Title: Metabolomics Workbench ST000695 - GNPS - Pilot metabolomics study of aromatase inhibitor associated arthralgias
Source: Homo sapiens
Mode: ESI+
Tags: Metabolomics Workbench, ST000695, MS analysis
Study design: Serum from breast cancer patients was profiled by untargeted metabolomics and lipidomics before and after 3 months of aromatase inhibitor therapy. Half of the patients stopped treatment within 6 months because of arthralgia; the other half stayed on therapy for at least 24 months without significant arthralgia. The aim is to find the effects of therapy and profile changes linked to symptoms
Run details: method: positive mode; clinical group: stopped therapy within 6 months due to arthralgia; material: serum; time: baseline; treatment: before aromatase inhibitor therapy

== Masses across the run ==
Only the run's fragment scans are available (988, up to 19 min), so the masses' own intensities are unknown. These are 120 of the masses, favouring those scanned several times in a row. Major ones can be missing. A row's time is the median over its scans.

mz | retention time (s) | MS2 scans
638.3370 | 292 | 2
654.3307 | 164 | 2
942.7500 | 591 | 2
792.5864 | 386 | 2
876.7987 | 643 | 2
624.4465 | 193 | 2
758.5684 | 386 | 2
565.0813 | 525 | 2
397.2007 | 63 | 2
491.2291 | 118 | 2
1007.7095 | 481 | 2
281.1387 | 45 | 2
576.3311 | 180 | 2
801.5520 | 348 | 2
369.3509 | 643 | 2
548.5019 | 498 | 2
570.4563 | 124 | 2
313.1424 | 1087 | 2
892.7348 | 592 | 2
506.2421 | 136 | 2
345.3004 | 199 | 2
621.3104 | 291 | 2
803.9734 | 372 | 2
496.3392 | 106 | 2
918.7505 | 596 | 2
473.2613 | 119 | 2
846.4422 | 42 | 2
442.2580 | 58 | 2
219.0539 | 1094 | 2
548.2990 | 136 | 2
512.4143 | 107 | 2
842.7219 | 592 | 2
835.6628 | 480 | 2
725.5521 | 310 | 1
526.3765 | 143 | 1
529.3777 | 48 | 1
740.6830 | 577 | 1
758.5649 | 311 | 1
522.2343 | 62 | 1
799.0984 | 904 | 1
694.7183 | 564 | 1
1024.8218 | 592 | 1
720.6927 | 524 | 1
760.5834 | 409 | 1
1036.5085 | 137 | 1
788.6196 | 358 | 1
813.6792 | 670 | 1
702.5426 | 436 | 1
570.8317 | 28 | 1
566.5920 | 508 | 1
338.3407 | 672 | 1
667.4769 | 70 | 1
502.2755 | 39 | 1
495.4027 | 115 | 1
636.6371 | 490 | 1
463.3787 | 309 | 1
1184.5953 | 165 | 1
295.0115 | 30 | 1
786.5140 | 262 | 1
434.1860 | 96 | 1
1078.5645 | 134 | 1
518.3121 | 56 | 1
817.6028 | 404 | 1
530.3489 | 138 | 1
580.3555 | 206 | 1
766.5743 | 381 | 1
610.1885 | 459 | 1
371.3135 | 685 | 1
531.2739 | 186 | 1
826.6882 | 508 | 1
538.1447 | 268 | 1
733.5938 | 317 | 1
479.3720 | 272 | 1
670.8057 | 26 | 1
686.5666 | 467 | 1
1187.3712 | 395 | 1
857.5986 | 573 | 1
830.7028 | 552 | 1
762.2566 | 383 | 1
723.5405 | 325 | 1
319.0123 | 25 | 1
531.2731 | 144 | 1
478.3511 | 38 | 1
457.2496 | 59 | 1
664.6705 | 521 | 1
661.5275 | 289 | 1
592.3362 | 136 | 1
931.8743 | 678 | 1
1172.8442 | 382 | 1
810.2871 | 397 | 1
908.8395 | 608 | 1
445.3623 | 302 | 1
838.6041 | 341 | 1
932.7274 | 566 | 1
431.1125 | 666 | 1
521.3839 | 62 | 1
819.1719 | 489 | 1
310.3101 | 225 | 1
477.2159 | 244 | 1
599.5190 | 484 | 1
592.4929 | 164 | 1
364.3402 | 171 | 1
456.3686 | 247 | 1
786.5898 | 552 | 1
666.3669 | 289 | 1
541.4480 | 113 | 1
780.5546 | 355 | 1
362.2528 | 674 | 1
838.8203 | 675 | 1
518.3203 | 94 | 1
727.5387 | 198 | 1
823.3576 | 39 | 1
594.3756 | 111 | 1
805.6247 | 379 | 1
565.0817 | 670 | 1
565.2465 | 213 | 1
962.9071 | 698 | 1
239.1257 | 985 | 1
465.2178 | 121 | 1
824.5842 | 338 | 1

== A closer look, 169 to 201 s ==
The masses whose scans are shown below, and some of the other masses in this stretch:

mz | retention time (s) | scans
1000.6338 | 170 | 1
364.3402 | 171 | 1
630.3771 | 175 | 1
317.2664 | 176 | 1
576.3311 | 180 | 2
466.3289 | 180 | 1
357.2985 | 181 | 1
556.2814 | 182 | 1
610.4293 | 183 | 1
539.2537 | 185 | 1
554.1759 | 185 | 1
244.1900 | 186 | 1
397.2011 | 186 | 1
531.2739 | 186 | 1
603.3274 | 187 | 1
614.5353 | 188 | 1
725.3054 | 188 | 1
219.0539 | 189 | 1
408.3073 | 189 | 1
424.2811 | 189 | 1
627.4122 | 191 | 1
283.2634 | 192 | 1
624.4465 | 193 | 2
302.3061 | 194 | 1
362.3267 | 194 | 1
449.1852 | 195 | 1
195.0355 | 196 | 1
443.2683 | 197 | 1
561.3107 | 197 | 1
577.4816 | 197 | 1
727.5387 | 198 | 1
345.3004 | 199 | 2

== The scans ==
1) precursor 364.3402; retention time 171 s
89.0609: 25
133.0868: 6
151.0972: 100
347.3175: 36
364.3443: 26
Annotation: Likely 2-[2-(2-tetradecoxyethoxy)ethoxy]ethanol, CCCCCCCCCCCCCCOCCOCCOCCO or a close isomer (C20H42O4, [M+NH4]+). Estimated probability 0.72.
Peak formulas, by exact mass: 364.3443: precursor; 347.3175: C20H43O4+ loss of NH3; 151.0972: C6H15O4+

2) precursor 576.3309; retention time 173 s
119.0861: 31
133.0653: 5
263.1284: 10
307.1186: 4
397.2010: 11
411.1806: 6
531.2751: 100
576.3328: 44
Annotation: Precursor loses C2H7N to 531.2751. Fragments with one fitting formula: 119.0861 C9H11+. Tentative formulas, best first: C35H46NO6+, score 0.23. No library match.

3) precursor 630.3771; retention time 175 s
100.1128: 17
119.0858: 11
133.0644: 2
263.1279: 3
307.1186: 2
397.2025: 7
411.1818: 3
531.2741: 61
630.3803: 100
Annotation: Fragments with one fitting formula: 119.0858 C9H11+, 100.1128 C6H14N+. Tentative formulas, best first: C39H52NO6+, score 0.20. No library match.

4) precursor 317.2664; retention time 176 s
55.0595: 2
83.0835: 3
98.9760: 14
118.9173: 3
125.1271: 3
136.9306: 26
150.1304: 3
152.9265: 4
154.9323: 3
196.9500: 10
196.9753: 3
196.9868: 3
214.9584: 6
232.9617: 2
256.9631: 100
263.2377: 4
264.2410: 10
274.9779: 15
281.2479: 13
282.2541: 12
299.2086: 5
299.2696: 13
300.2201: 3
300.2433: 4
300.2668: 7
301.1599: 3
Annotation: Ion formula probably C18H37O4+. This scan alone may not settle the call. Some main peaks are unassigned, so the spectrum may be mixed.

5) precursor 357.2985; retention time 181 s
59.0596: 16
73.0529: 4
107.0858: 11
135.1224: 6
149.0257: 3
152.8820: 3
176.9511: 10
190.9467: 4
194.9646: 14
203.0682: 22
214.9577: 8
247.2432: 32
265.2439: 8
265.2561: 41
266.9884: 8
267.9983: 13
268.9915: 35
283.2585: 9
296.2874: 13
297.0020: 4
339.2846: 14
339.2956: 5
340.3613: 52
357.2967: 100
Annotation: Fragments with one fitting formula: 107.0858 C8H11+, 59.0596 C2H7N2+. Formula: undetermined. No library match.

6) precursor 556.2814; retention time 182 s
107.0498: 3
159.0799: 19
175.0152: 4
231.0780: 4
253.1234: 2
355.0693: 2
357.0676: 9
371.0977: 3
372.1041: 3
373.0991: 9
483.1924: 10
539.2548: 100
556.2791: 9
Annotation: Tentative formulas, best first: C30H39FN3O6+, score 0.15. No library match.

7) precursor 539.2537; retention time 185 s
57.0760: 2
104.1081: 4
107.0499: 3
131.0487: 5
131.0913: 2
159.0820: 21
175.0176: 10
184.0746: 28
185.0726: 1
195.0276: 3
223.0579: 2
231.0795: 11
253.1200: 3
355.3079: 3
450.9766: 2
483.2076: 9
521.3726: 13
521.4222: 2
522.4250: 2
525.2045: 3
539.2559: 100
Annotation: Fragments with one fitting formula: 107.0499 C7H7O+, 104.1081 C5H14NO+. Formula: undetermined. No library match.

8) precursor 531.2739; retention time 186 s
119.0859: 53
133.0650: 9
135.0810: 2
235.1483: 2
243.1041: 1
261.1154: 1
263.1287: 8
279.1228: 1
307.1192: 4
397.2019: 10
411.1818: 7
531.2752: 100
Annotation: Ion formula probably C33H39O6+. Another ion of the same compound would help confirm this. Estimated probability 0.72.
Peak formulas, by exact mass: 531.2752: precursor; 411.1818: C24H27O6+; 397.2019: C24H29O5+; 307.1192: C16H19O6+; 263.1287: C15H19O4+; 235.1483: C18H19+; 133.0650: C9H9O+; 119.0859: C9H11+

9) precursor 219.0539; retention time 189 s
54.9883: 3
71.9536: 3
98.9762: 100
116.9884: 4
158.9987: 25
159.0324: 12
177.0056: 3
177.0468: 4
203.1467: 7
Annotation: Likely metal adduct ion. Estimated probability 0.60.

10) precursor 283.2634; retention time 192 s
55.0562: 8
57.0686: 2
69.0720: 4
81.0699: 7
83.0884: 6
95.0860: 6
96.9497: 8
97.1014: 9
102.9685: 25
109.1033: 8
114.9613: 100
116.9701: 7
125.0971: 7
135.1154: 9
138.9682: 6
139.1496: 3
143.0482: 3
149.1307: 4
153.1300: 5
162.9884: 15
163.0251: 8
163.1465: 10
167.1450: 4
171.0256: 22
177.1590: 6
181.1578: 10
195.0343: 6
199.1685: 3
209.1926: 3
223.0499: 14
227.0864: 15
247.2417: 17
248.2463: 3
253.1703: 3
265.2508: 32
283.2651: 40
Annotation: The ion is C18H35O2+. Some main peaks are unassigned, so the spectrum may be mixed.

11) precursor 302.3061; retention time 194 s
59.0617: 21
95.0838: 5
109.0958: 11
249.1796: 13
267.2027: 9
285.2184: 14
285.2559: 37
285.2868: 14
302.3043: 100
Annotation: The ion is C18H40NO2+. This scan alone may not settle the call.

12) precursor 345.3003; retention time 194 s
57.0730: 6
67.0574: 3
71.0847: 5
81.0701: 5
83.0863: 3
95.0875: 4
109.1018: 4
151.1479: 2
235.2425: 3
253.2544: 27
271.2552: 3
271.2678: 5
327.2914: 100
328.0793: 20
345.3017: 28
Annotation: A weak lead: MG 17:0, C20H40O4, [M+H]+. Estimated probability 0.62.
Peak formulas, by exact mass: 345.3017: precursor; 327.2914: C20H39O3+ loss of H2O; 253.2544: C17H33O+ loss of C3H8O3; 109.1018: C8H13+; 81.0701: C6H9+; 71.0847: C5H11+

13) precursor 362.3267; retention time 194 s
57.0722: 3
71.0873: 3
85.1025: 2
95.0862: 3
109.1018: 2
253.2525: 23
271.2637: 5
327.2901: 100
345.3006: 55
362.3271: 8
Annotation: Comes out with scan 12, and together they fit one molecule, C20H40O4, as [M+H]+ there and [M+NH4]+ here. Probably MG 17:0, C20H40O4, as [M+NH4]+. Estimated probability 0.83.
Peak formulas, by exact mass: 362.3271: precursor; 345.3006: C20H41O4+ loss of NH3; 327.2901: C20H39O3+ loss of H2O + NH3; 271.2637: C17H35O2+ loss of C3H9NO2; 253.2525: C17H33O+

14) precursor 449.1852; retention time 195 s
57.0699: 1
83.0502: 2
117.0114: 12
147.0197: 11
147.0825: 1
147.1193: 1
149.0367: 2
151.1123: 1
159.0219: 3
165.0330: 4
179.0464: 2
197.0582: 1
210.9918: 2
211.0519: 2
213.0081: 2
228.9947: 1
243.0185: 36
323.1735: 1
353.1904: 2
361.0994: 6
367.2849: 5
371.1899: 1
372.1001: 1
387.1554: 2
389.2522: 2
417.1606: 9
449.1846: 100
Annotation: Precursor loses CH4O to 417.1606. Fragments with one fitting formula: 83.0502 C5H7O+. Formula: undetermined. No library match.

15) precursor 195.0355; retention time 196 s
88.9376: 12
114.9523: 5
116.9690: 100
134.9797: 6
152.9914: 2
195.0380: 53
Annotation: Likely inorganic or metal-containing ion. Estimated probability 0.80.

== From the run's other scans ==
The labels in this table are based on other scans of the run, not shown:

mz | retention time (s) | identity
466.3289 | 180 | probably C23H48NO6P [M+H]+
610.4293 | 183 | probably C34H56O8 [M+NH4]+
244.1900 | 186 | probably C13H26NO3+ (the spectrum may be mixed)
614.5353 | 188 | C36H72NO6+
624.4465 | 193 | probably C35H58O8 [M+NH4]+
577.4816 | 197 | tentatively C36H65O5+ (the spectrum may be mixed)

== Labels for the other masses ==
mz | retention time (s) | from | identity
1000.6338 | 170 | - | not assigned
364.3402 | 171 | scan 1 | likely 2-[2-(2-tetradecoxyethoxy)ethoxy]ethanol or an isomer, C20H42O4 [M+NH4]+, usually a lab contaminant
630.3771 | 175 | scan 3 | not assigned
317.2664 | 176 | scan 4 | tentatively C18H37O4+ (the spectrum may be mixed)
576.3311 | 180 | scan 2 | not assigned
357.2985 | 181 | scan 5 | not assigned
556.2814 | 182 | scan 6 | not assigned
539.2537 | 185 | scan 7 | not assigned
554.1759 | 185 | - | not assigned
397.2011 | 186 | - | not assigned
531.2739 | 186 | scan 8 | tentatively C33H39O6+
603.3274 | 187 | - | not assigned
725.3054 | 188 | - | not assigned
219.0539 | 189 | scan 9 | probably a metal adduct ion
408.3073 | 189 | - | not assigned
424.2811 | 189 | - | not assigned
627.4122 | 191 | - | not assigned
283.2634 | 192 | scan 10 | probably C18H35O2+ (the spectrum may be mixed)
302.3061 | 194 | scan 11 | probably C18H40NO2+
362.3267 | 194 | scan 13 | likely MG 17:0, C20H40O4 [M+NH4]+
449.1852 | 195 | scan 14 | not assigned
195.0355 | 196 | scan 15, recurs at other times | probably an inorganic or metal-containing ion (perhaps background, or a peak's tail)
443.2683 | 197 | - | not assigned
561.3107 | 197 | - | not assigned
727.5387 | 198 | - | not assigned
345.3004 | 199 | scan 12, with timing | probably [M+H]+ of the molecule that gives 362.3267 (likely MG 17:0)

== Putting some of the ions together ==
- At 194 s, 2 masses probably come from one molecule, likely MG 17:0 (C20H40O4): 362.3267 [M+NH4]+ and 345.3004 [M+H]+.